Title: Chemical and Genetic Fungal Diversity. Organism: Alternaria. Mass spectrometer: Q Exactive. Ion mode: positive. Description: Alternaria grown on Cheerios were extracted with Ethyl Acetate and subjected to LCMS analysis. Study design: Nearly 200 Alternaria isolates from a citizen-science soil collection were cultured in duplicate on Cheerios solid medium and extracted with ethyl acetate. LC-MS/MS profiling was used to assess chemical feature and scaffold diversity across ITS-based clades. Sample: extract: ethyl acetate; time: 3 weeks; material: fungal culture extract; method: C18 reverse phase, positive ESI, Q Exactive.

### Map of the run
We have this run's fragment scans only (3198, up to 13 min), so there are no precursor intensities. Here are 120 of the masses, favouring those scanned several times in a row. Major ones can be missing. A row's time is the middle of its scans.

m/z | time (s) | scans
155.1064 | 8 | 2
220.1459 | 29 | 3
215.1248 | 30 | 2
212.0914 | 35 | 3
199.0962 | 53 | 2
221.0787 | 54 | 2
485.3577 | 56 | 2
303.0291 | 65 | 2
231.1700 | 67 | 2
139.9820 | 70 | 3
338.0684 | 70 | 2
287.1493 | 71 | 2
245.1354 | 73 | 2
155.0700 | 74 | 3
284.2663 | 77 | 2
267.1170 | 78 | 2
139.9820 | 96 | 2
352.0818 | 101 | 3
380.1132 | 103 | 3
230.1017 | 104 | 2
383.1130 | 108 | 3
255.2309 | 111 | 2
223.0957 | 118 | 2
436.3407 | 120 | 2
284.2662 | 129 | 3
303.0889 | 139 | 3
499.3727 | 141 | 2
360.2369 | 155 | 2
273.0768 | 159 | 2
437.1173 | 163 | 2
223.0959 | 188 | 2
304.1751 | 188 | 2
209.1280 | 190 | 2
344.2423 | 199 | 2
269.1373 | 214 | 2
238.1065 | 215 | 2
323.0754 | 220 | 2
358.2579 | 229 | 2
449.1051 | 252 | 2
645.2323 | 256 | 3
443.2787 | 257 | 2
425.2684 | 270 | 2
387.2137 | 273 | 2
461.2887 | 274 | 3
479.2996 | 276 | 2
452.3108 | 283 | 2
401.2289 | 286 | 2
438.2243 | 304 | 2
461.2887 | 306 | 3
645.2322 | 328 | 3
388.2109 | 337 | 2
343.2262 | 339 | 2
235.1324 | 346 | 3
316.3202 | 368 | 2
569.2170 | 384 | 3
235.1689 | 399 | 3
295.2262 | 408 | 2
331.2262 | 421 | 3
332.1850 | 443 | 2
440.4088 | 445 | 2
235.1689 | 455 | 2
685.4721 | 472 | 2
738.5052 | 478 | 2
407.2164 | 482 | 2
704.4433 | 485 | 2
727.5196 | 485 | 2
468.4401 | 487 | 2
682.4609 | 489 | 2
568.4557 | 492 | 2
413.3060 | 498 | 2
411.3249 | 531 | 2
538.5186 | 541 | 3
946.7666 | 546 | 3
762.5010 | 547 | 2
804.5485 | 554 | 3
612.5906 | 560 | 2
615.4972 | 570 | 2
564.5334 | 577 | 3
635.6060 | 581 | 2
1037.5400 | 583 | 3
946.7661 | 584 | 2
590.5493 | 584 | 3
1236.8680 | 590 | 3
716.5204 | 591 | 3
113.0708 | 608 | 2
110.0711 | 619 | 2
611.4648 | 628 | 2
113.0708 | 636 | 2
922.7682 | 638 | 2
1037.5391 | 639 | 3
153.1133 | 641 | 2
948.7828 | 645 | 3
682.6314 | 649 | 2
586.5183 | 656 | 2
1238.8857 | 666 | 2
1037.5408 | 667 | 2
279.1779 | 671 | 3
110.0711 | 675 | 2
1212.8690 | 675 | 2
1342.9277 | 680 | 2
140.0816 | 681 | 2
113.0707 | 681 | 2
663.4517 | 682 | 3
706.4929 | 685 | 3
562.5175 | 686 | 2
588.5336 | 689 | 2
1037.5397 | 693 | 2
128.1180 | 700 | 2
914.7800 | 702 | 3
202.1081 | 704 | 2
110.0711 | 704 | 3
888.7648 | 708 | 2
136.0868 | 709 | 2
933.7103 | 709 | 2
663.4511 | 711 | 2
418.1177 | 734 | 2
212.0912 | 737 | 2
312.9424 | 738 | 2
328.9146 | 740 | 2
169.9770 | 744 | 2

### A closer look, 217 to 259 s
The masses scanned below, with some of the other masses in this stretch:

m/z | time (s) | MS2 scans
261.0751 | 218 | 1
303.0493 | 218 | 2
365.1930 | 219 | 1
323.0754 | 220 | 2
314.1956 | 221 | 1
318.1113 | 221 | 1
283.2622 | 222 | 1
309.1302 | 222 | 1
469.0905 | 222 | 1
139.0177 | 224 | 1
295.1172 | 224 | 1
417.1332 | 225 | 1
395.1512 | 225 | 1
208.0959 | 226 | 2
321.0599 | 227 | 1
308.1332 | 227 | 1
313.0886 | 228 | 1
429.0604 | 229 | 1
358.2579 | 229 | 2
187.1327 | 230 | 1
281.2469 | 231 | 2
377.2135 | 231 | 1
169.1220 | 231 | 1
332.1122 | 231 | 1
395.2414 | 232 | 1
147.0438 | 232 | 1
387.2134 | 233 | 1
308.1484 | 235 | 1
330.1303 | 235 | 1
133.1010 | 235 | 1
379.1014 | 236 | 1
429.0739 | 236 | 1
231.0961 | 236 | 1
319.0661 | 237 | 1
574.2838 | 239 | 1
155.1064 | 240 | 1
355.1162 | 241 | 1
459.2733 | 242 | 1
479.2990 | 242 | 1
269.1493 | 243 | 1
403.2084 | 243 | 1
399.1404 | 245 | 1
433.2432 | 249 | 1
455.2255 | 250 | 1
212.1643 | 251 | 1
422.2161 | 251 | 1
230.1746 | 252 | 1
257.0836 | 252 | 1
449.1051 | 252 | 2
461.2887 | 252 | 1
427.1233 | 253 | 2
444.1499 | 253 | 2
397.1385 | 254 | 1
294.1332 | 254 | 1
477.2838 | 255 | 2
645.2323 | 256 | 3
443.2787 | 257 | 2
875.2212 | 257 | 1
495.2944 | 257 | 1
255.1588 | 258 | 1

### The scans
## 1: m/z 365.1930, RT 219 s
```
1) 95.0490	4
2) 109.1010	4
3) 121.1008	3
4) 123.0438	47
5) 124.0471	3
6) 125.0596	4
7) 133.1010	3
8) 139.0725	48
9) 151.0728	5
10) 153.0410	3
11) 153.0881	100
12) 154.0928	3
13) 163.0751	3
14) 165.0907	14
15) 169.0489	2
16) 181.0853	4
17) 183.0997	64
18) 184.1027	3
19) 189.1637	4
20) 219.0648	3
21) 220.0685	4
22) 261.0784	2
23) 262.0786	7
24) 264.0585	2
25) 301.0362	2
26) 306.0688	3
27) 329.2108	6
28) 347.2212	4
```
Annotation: Ion formula probably C18H30NaO6+. This scan alone may not settle the call. Estimated probability 0.85.
Assigned peaks: m/z 95.0490 C6H7O+; m/z 123.0438 C7H7O2+; m/z 139.0725 C6H12NaO2+; m/z 151.0728 C7H12NaO2+; m/z 153.0881 C7H14NaO2+; m/z 165.0907 C10H13O2+; m/z 183.0997 C8H16NaO3+ (loss of C10H14O3)

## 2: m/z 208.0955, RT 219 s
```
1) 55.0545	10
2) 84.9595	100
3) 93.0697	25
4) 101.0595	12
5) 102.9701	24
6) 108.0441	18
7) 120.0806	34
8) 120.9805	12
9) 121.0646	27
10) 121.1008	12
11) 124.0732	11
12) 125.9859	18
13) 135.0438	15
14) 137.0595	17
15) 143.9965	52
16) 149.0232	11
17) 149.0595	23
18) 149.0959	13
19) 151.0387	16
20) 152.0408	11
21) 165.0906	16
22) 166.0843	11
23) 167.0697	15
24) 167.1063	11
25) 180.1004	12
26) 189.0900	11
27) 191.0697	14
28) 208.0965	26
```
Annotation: Ion formula probably C11H14NO3+. This scan alone may not settle the call.

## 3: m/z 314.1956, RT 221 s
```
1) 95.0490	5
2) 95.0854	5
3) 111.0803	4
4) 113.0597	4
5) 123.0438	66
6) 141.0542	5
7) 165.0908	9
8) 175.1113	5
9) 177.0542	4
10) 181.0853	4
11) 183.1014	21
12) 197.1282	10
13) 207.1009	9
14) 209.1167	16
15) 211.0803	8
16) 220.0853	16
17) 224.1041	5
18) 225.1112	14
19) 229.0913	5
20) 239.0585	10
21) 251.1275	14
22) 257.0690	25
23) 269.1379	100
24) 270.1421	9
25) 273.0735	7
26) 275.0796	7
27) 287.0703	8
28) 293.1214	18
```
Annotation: Ion formula probably C16H28NO5+. Estimated probability 0.83.
Chance of each structure for C16H24O5 [M+NH4]+: COC1C2(CC2=O)OCCC1(O)C1(C)OC1CC=C(C)C (0.05); CC=CC(C)C1OC1(C)C1(O)C(OC)C(=O)CCC12CO2 (0.04); Ovalicine subst., COC1C(=O)CCC2(CO2)C1(O)C1(C)OC1CC=C(C)C (0.04); other (0.87)
Assigned peaks: m/z 95.0490 C6H7O+; m/z 95.0854 C7H11+; m/z 111.0803 C7H11O+; m/z 113.0597 C6H9O2+; m/z 123.0438 C7H7O2+ (loss of C9H21NO3); m/z 141.0542 C7H9O3+ (loss of C9H19NO2); m/z 165.0908 C10H13O2+ (loss of C6H15NO3); m/z 181.0853 C10H13O3+ (loss of C6H15NO2); m/z 183.1014 C10H15O3+ (loss of C6H13NO2); m/z 209.1167 C12H17O3+ (loss of C4H11NO2); m/z 225.1112 C12H17O4+ (loss of C4H11NO); m/z 251.1275 C14H19O4+; m/z 269.1379 C14H21O5+ (loss of C2H7N)

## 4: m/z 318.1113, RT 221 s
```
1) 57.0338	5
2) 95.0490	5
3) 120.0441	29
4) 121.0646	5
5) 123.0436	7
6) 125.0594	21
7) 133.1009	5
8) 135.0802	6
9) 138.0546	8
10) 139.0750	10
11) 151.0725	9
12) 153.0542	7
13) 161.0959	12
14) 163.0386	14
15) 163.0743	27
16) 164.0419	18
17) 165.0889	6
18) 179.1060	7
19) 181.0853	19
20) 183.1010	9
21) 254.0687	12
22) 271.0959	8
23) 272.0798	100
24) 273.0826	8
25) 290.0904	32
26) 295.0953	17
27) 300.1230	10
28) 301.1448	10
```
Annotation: Low-mass fragments fit 153.0542 C8H9O3+, 138.0546 C7H8NO2+, 135.0802 C9H11O+, 125.0594 C7H9O2+, 123.0436 C7H7O2+, 121.0646 C8H9O+, 95.0490 C6H7O+.

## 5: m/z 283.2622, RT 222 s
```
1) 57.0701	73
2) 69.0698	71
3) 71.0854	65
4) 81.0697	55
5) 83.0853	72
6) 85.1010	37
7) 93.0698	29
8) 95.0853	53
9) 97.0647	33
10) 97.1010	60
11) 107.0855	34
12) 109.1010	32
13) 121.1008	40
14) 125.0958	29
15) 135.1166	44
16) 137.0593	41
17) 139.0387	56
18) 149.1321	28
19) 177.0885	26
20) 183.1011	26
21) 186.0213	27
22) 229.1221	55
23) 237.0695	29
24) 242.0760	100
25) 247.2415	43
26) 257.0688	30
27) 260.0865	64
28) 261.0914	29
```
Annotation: The ion is C18H35O2+. Estimated probability 1.00. Class: Fatty Acyls.
Assigned peaks: m/z 57.0701 C4H9+; m/z 69.0698 C5H9+; m/z 71.0854 C5H11+; m/z 81.0697 C6H9+; m/z 83.0853 C6H11+; m/z 85.1010 C6H13+ (loss of C12H22O2); m/z 93.0698 C7H9+; m/z 95.0853 C7H11+ (loss of C11H24O2); m/z 97.0647 C6H9O+ (loss of C12H26O); m/z 97.1010 C7H13+ (loss of C11H22O2); m/z 107.0855 C8H11+; m/z 109.1010 C8H13+ (loss of C10H22O2); m/z 125.0958 C8H13O+ (loss of C10H22O); m/z 135.1166 C10H15+; m/z 149.1321 C11H17+; m/z 247.2415 C18H31+ (loss of 2 H2O)

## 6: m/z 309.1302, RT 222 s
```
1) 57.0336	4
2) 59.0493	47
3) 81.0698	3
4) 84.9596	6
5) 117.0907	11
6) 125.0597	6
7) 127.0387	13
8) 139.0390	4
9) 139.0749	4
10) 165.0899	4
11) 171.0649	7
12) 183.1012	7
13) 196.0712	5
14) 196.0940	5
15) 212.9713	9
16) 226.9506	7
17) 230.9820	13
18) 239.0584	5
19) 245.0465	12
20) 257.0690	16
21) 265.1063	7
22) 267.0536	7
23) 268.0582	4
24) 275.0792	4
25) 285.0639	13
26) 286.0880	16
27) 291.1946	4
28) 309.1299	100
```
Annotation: Ion formula probably C14H22NaO6+. This ion alone may not settle the call.

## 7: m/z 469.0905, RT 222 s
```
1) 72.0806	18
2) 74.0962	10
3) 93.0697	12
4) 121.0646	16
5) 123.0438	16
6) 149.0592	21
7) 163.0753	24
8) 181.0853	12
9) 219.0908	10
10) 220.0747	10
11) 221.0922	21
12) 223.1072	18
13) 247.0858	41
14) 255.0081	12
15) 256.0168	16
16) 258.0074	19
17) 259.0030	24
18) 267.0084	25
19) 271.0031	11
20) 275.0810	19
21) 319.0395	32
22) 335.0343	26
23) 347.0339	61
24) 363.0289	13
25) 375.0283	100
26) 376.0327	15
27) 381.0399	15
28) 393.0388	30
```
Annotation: Likely metal adduct ion. Estimated probability 0.60.

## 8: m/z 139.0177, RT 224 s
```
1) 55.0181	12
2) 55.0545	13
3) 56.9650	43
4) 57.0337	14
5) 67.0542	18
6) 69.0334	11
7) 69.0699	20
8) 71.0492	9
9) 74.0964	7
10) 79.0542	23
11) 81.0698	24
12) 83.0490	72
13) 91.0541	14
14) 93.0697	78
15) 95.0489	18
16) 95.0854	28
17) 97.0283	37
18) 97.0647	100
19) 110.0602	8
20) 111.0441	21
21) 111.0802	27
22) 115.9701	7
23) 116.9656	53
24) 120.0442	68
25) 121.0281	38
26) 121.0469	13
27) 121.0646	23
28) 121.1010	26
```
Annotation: Low-mass fragments fit 71.0492 C4H7O+, 57.0337 C3H5O+, 55.0545 C4H7+.

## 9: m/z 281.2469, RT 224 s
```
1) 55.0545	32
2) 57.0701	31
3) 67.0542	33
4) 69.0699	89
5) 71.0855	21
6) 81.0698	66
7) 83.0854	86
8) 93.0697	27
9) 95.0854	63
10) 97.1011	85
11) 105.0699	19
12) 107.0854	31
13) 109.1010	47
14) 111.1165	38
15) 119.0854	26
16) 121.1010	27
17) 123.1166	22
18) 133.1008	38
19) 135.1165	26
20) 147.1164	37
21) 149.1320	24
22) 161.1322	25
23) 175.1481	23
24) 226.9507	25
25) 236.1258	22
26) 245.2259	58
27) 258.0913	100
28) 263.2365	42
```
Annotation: The ion is C18H33O2+. Estimated probability 1.00. Class: Fatty Acyls.
Assigned peaks: m/z 55.0545 C4H7+; m/z 57.0701 C4H9+; m/z 67.0542 C5H7+; m/z 69.0699 C5H9+; m/z 71.0855 C5H11+; m/z 81.0698 C6H9+; m/z 83.0854 C6H11+ (loss of C12H22O2); m/z 93.0697 C7H9+ (loss of C11H24O2); m/z 95.0854 C7H11+ (loss of C11H22O2); m/z 97.1011 C7H13+ (loss of C11H20O2); m/z 105.0699 C8H9+; m/z 107.0854 C8H11+ (loss of C10H22O2); m/z 109.1010 C8H13+ (loss of C10H20O2); m/z 111.1165 C8H15+ (loss of C10H18O2); m/z 119.0854 C9H11+; m/z 123.1166 C9H15+ (loss of C9H18O2); m/z 133.1008 C10H13+; m/z 135.1165 C10H15+ (loss of C8H18O2); m/z 147.1164 C11H15+; m/z 149.1320 C11H17+ (loss of C7H16O2); m/z 245.2259 C18H29+ (loss of 2 H2O); m/z 263.2365 C18H31O+ (loss of H2O)

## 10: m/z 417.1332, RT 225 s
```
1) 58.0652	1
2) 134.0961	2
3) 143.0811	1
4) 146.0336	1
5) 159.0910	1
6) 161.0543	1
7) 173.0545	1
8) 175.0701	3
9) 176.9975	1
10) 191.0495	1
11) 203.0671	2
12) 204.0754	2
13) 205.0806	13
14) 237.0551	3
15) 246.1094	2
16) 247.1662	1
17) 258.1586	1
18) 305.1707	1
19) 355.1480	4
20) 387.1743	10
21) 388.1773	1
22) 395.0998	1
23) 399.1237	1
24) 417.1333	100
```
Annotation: Ion formula probably C20H26NaO6S+. This ion alone may not settle the call.

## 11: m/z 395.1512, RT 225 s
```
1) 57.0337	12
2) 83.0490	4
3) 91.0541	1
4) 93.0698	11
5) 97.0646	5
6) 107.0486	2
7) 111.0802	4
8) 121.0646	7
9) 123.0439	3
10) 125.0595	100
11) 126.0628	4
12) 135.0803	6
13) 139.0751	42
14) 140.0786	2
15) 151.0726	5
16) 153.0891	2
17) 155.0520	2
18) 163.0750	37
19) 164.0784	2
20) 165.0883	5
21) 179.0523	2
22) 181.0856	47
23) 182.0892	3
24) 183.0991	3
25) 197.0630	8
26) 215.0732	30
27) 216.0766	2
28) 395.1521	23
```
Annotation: Ion formula probably C20H27O6S+. This ion alone may not settle the call. Estimated probability 0.84.
Assigned peaks: m/z 57.0337 C3H5O+; m/z 83.0490 C5H7O+; m/z 93.0698 C7H9+; m/z 97.0646 C6H9O+; m/z 121.0646 C8H9O+; m/z 125.0595 C7H9O2+; m/z 135.0803 C9H11O+; m/z 139.0751 C8H11O2+; m/z 163.0750 C10H11O2+; m/z 181.0856 C10H13O3+; m/z 197.0630 C10H13O2S+ (loss of C10H14O4); m/z 215.0732 C10H15O3S+ (loss of C10H12O3); m/z 395.1521 C20H27O6S+ (precursor)

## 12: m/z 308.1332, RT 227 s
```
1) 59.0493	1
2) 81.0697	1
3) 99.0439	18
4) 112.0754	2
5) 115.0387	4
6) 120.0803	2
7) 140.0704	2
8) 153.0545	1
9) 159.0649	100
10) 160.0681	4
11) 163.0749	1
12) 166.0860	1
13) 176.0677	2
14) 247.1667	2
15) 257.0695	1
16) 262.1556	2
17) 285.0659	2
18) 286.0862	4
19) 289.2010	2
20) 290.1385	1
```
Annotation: Ion C12H22NO8+, likely [M+NH4]+ of C12H18O8; structure open. Estimated probability 0.95.
Assigned peaks: m/z 99.0439 C5H7O2+; m/z 159.0649 C7H11O4+ (loss of C5H11NO4)

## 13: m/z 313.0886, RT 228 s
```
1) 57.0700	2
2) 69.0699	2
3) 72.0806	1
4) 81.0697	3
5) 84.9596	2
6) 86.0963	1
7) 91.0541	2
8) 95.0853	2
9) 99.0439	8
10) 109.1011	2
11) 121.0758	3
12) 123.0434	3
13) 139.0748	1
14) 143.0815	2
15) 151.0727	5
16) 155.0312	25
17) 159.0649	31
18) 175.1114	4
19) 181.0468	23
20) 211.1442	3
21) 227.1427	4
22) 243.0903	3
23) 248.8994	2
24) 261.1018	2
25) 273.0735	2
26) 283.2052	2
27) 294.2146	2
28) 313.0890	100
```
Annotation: Elutes with scan 12, and together they fit one molecule, C12H18O8, as [M+NH4]+ there and [M+Na]+ here. The ion is then C12H18NaO8+.
Chance of each structure for C12H18O8 [M+Na]+: COC(=O)CCC(=O)OCCOC(=O)CCC(=O)OC (0.09); 5-[2-(4-carboxybutanoyloxy)ethoxy]-5-oxopentanoic acid, O=C(O)CCCC(=O)OCCOC(=O)CCCC(=O)O (0.04); other (0.87)
Assigned peaks: m/z 57.0700 C4H9+; m/z 69.0699 C5H9+; m/z 81.0697 C6H9+; m/z 91.0541 C7H7+; m/z 95.0853 C7H11+; m/z 99.0439 C5H7O2+; m/z 109.1011 C8H13+; m/z 123.0434 C7H7O2+ (loss of C5H11NaO6); m/z 139.0748 C8H11O2+ (loss of C4H7NaO6); m/z 151.0727 C7H12NaO2+ (loss of C5H6O6); m/z 155.0312 C5H8NaO4+ (loss of C7H10O4); m/z 159.0649 C7H11O4+ (loss of C5H7NaO4); m/z 181.0468 C7H10NaO4+ (loss of C5H8O4); m/z 313.0890 C12H18NaO8+ (precursor)

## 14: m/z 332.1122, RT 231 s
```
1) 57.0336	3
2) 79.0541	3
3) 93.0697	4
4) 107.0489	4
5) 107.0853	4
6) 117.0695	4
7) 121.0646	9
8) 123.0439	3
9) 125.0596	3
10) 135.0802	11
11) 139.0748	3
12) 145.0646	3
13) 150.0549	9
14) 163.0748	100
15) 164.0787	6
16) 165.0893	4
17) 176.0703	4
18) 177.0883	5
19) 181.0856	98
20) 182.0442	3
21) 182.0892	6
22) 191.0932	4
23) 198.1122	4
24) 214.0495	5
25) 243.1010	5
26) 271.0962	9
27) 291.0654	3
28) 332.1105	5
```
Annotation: Ion formula probably C17H18NO6+. Estimated probability 0.77.
Assigned peaks: m/z 93.0697 C7H9+; m/z 107.0489 C7H7O+; m/z 121.0646 C8H9O+; m/z 135.0802 C9H11O+ (loss of C8H7NO5); m/z 150.0549 C8H8NO2+ (loss of C9H10O4); m/z 163.0748 C10H11O2+ (loss of C7H7NO4); m/z 176.0703 C10H10NO2+ (loss of C7H8O4); m/z 181.0856 C10H13O3+ (loss of C7H5NO3); m/z 214.0495 C12H8NO3+ (loss of C5H10O3); m/z 243.1010 C15H15O3+ (loss of C2H3NO3); m/z 271.0962 C16H15O4+ (loss of CH3NO2); m/z 332.1105 C17H18NO6+ (precursor)

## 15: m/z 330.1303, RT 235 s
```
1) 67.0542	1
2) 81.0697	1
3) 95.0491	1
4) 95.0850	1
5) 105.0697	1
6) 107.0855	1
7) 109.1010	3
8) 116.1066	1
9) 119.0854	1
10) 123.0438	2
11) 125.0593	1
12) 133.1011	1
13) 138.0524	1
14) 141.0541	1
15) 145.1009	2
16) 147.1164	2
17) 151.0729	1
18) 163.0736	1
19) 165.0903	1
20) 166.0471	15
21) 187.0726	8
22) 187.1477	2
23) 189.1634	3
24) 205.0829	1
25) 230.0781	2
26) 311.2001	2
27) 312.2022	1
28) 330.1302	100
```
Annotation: Ion C16H21NNaO5+, likely [M+Na]+ of C16H21NO5; structure open. Estimated probability 0.93.
Assigned peaks: m/z 81.0697 C6H9+; m/z 95.0491 C6H7O+; m/z 95.0850 C7H11+; m/z 105.0697 C8H9+; m/z 107.0855 C8H11+; m/z 109.1010 C8H13+; m/z 116.1066 C6H14NO+; m/z 119.0854 C9H11+; m/z 123.0438 C7H7O2+; m/z 133.1011 C10H13+ (loss of C6H8NNaO5); m/z 141.0541 C7H9O3+ (loss of C9H12NNaO2); m/z 145.1009 C11H13+ (loss of C5H8NNaO5); m/z 147.1164 C11H15+ (loss of C5H6NNaO5); m/z 163.0736 C8H12NaO2+ (loss of C8H9NO3); m/z 165.0903 C10H13O2+ (loss of C6H8NNaO3); m/z 166.0471 C6H9NNaO3+ (loss of C10H12O2); m/z 187.0726 C10H12NaO2+ (loss of C6H9NO3); m/z 187.1477 C14H19+ (loss of C2H2NNaO5); m/z 189.1634 C14H21+ (loss of C2NNaO5); m/z 205.0829 C10H14NaO3+ (loss of C6H7NO2); m/z 230.0781 C11H13NNaO3+ (loss of C5H8O2); m/z 330.1302 C16H21NNaO5+ (precursor)

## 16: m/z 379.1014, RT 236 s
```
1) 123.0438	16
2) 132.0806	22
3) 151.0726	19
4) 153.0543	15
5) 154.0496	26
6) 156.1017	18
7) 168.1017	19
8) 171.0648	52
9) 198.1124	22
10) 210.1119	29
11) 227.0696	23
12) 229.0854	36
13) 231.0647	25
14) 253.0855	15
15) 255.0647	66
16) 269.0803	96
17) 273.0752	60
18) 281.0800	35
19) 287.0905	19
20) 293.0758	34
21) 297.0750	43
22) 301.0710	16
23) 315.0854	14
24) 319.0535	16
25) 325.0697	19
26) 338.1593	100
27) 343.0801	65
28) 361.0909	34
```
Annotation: Ion C18H19O9+, likely [M+H]+ of C18H18O9; structure open. Estimated probability 0.94.
Chance of each structure for C18H18O9 [M+H]+: Alternatain C, COc1cc(O)c2c(c1)C1=CC3OC(O)(C(=O)O)CC3(O)CC1(C)OC2=O (0.38); other (0.62)
Assigned peaks: m/z 123.0438 C7H7O2+; m/z 153.0543 C8H9O3+; m/z 171.0648 C8H11O4+; m/z 227.0696 C14H11O3+ (loss of C4H8O6); m/z 229.0854 C14H13O3+ (loss of C4H6O6); m/z 231.0647 C13H11O4+ (loss of C5H8O5); m/z 253.0855 C16H13O3+ (loss of C2H6O6); m/z 255.0647 C15H11O4+ (loss of C3H8O5); m/z 269.0803 C16H13O4+ (loss of C2H6O5); m/z 273.0752 C15H13O5+ (loss of C3H6O4); m/z 281.0800 C17H13O4+; m/z 287.0905 C16H15O5+ (loss of C2H4O4); m/z 297.0750 C17H13O5+; m/z 301.0710 C16H13O6+ (loss of C2H6O3); m/z 315.0854 C17H15O6+ (loss of CH2O2 + H2O); m/z 325.0697 C18H13O6+ (loss of 3 H2O); m/z 343.0801 C18H15O7+ (loss of 2 H2O); m/z 361.0909 C18H17O8+ (loss of H2O)

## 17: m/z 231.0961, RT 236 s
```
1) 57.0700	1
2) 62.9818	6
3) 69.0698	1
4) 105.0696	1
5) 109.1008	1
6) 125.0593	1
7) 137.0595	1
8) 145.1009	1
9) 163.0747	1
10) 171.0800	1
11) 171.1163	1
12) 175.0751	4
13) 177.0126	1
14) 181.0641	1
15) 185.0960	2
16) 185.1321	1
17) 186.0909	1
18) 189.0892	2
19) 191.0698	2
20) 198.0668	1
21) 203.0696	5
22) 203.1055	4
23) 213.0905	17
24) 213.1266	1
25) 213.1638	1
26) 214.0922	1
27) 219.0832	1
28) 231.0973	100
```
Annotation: Low-mass fragments fit 171.1163 C13H15+, 145.1009 C11H13+, 125.0593 C7H9O2+, 105.0696 C8H9+, 69.0698 C5H9+, 57.0700 C4H9+.

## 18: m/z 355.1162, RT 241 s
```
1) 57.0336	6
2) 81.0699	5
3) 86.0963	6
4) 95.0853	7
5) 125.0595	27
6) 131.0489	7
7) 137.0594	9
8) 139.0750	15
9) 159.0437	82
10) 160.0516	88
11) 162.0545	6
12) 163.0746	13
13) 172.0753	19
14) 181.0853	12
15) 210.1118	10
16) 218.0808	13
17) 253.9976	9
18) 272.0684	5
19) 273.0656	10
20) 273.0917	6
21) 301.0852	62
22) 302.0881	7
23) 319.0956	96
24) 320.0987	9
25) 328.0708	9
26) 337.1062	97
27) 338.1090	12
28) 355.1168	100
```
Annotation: The ion is C20H19O6+. Estimated probability 0.94.
Assigned peaks: m/z 57.0336 C3H5O+; m/z 81.0699 C6H9+; m/z 95.0853 C7H11+; m/z 125.0595 C7H9O2+; m/z 131.0489 C9H7O+; m/z 137.0594 C8H9O2+; m/z 139.0750 C8H11O2+; m/z 159.0437 C10H7O2+ (loss of C10H12O4); m/z 160.0516 C10H8O2+•; m/z 163.0746 C10H11O2+ (loss of C10H8O4); m/z 181.0853 C10H13O3+ (loss of C10H6O3); m/z 301.0852 C20H13O3+ (loss of 3 H2O); m/z 319.0956 C20H15O4+ (loss of 2 H2O); m/z 337.1062 C20H17O5+ (loss of H2O); m/z 355.1168 C20H19O6+ (precursor)

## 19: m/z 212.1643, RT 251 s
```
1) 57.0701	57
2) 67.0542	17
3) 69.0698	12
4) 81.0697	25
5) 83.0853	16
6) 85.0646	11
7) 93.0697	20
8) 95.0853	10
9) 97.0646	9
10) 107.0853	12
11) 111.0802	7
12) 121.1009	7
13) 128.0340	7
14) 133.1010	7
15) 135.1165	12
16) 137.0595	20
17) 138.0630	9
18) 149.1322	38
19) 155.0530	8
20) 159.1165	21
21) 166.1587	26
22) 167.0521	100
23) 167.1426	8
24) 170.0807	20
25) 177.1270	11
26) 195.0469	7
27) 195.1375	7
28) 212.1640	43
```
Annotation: The ion is C12H22NO2+. Estimated probability 1.00.
Assigned peaks: m/z 57.0701 C4H9+ (loss of C8H13NO2); m/z 67.0542 C5H7+ (loss of C7H15NO2); m/z 69.0698 C5H9+ (loss of C7H13NO2); m/z 81.0697 C6H9+ (loss of C6H13NO2); m/z 83.0853 C6H11+ (loss of C6H11NO2); m/z 85.0646 C5H9O+ (loss of C7H13NO); m/z 93.0697 C7H9+ (loss of C5H13NO2); m/z 95.0853 C7H11+ (loss of C5H11NO2); m/z 97.0646 C6H9O+ (loss of C6H13NO); m/z 107.0853 C8H11+ (loss of C4H11NO2); m/z 111.0802 C7H11O+ (loss of C5H11NO); m/z 133.1010 C10H13+; m/z 135.1165 C10H15+ (loss of C2H7NO2); m/z 149.1322 C11H17+ (loss of CH5NO2); m/z 159.1165 C12H15+ (loss of 2 H2O + NH3); m/z 166.1587 C11H20N+ (loss of CH2O2); m/z 167.1426 C11H19O+ (loss of CH3NO); m/z 177.1270 C12H17O+ (loss of H2O + NH3); m/z 195.1375 C12H19O2+ (loss of NH3); m/z 212.1640 C12H22NO2+ (precursor)

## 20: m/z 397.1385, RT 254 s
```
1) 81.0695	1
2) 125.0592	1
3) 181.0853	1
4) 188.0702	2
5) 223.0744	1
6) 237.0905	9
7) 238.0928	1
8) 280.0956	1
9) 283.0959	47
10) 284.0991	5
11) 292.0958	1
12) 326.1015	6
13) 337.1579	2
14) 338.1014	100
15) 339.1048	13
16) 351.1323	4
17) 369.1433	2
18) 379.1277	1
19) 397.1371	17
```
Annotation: Ion formula probably C21H21N2O6+. Estimated probability 0.69.
Assigned peaks: m/z 237.0905 C16H13O2+ (loss of C5H8N2O4); m/z 283.0959 C17H15O4+ (loss of C4H6N2O2); m/z 326.1015 C18H16NO5+ (loss of C3H5NO); m/z 338.1014 C19H16NO5+ (loss of C2H5NO); m/z 351.1323 C20H19N2O4+ (loss of CH2O2); m/z 397.1371 C21H21N2O6+ (precursor)

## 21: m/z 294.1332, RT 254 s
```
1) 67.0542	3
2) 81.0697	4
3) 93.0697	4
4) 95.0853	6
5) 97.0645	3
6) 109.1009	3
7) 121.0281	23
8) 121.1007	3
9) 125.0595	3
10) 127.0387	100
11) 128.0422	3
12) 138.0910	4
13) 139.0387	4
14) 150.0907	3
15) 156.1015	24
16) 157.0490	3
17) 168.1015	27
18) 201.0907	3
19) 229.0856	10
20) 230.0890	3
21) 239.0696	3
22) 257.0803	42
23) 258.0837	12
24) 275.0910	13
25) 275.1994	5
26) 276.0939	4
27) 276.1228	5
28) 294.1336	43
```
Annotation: Ion C15H20NO5+, likely [M+H]+ of C15H19NO5; structure open. Estimated probability 0.93.
Assigned peaks: m/z 95.0853 C7H11+ (loss of C8H9NO5); m/z 121.0281 C7H5O2+ (loss of C8H15NO3); m/z 127.0387 C6H7O3+ (loss of C9H13NO2); m/z 138.0910 C8H12NO+ (loss of C7H8O4); m/z 139.0387 C7H7O3+ (loss of C8H13NO2); m/z 156.1015 C8H14NO2+ (loss of C7H6O3); m/z 168.1015 C9H14NO2+ (loss of C6H6O3); m/z 229.0856 C14H13O3+; m/z 276.1228 C15H18NO4+ (loss of H2O); m/z 294.1336 C15H20NO5+ (precursor)

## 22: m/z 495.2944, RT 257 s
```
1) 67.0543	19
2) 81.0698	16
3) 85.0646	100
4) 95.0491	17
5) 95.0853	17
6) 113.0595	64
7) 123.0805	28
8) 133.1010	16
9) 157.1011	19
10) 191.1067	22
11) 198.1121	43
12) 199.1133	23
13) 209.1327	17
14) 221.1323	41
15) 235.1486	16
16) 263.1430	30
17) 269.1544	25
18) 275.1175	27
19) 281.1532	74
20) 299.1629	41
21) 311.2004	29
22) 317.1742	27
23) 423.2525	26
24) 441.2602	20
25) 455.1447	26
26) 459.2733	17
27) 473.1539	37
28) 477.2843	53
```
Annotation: Ion C27H43O8+, likely [M+H]+ of C27H42O8; structure open. Estimated probability 0.90.
Assigned peaks: m/z 67.0543 C5H7+; m/z 81.0698 C6H9+; m/z 85.0646 C5H9O+; m/z 95.0491 C6H7O+; m/z 95.0853 C7H11+; m/z 113.0595 C6H9O2+; m/z 123.0805 C8H11O+; m/z 133.1010 C10H13+; m/z 157.1011 C12H13+; m/z 191.1067 C12H15O2+; m/z 209.1327 C16H17+; m/z 221.1323 C17H17+; m/z 235.1486 C18H19+; m/z 263.1430 C19H19O+; m/z 317.1742 C19H25O4+ (loss of C8H18O4); m/z 423.2525 C27H35O4+; m/z 459.2733 C27H39O6+ (loss of 2 H2O); m/z 477.2843 C27H41O7+ (loss of H2O)

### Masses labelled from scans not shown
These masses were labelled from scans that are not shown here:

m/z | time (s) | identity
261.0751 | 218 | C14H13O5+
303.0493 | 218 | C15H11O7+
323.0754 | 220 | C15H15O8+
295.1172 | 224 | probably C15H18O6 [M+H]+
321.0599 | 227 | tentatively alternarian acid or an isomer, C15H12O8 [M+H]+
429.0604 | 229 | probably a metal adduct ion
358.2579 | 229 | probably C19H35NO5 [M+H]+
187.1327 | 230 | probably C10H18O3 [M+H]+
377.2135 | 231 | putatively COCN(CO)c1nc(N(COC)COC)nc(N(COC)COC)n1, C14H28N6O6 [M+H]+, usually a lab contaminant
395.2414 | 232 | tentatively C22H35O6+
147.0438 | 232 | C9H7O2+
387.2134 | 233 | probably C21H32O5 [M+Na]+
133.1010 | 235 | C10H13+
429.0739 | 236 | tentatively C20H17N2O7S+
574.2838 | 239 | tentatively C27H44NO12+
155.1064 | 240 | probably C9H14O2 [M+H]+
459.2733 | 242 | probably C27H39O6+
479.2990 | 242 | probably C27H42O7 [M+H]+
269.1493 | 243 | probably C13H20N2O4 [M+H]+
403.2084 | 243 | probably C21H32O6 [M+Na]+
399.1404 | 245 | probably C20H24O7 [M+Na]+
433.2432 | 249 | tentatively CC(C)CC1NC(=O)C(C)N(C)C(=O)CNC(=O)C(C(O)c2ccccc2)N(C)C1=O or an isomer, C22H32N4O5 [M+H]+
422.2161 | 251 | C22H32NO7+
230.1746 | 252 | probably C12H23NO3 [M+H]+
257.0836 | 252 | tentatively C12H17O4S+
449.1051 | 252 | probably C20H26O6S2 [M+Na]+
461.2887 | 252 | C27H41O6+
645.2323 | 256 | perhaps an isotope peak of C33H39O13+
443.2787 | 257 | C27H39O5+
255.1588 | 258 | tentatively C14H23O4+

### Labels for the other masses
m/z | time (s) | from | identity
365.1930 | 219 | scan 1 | tentatively C18H30NaO6+
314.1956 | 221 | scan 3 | tentatively C16H28NO5+
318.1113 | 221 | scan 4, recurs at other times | unassigned (perhaps background, or a peak's tail)
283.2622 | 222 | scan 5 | C18H35O2+
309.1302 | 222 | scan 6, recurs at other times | tentatively C14H22NaO6+ (perhaps background, or a peak's tail)
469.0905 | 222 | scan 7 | probably a metal adduct ion
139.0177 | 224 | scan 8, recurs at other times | unassigned (perhaps background, or a peak's tail)
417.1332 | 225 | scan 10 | tentatively C20H26NaO6S+
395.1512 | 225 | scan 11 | tentatively C20H27O6S+
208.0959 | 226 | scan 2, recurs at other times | tentatively C11H14NO3+ (perhaps background, or a peak's tail)
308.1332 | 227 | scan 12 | probably C12H18O8 [M+NH4]+
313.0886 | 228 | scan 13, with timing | probably [M+Na]+ of the molecule that gives 308.1332 (C12H18O8)
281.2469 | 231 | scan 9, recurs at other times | C18H33O2+ (perhaps background, or a peak's tail)
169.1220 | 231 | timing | probably [M+H-H2O]+ of the molecule that gives 187.1327 (C10H18O3)
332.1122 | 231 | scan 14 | tentatively C17H18NO6+
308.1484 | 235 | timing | probably [M+H]+ of the molecule that gives 330.1303 (C16H21NO5)
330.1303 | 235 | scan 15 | probably C16H21NO5 [M+Na]+
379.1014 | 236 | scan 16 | probably C18H18O9 [M+H]+
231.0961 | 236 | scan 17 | unassigned
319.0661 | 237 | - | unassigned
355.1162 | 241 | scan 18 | C20H19O6+
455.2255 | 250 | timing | probably [M+Na]+ of the molecule that gives 433.2432 (C22H32N4O5)
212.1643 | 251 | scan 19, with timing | probably [M+H-H2O]+ of the molecule that gives 230.1746 (C12H23NO3)
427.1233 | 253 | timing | probably [M+H]+ of the molecule that gives 449.1051 (C20H26O6S2)
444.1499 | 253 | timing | probably [M+NH4]+ of the molecule that gives 449.1051 (C20H26O6S2)
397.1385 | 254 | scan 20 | tentatively C21H21N2O6+
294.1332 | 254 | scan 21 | probably C15H19NO5 [M+H]+
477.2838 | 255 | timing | probably [M+H-H2O]+ of the molecule that gives 495.2944 (C27H42O8)
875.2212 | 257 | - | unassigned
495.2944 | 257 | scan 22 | probably C27H42O8 [M+H]+

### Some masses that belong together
- At 227 s, 2 masses probably come from one molecule, C12H18O8: 308.1332 [M+NH4]+ and 313.0886 [M+Na]+.
- At 230 s, 2 masses probably come from one molecule, C10H18O3: 187.1327 [M+H]+ and 169.1220 [M+H-H2O]+.
- At 235 s, 2 masses probably come from one molecule, C16H21NO5: 330.1303 [M+Na]+ and 308.1484 [M+H]+.
- At 249 s, 2 masses probably come from one molecule, tentatively CC(C)CC1NC(=O)C(C)N(C)C(=O)CNC(=O)C(C(O)c2ccccc2)N(C)C1=O or an isomer (C22H32N4O5): 433.2432 [M+H]+ and 455.2255 [M+Na]+.
- At 252 s, 2 masses probably come from one molecule, C12H23NO3: 230.1746 [M+H]+ and 212.1643 [M+H-H2O]+.
- At 252 s, 3 masses probably come from one molecule, C20H26O6S2: 449.1051 [M+Na]+, 427.1233 [M+H]+ and 444.1499 [M+NH4]+.
- At 257 s, 2 masses probably come from one molecule, C27H42O8: 495.2944 [M+H]+ and 477.2838 [M+H-H2O]+.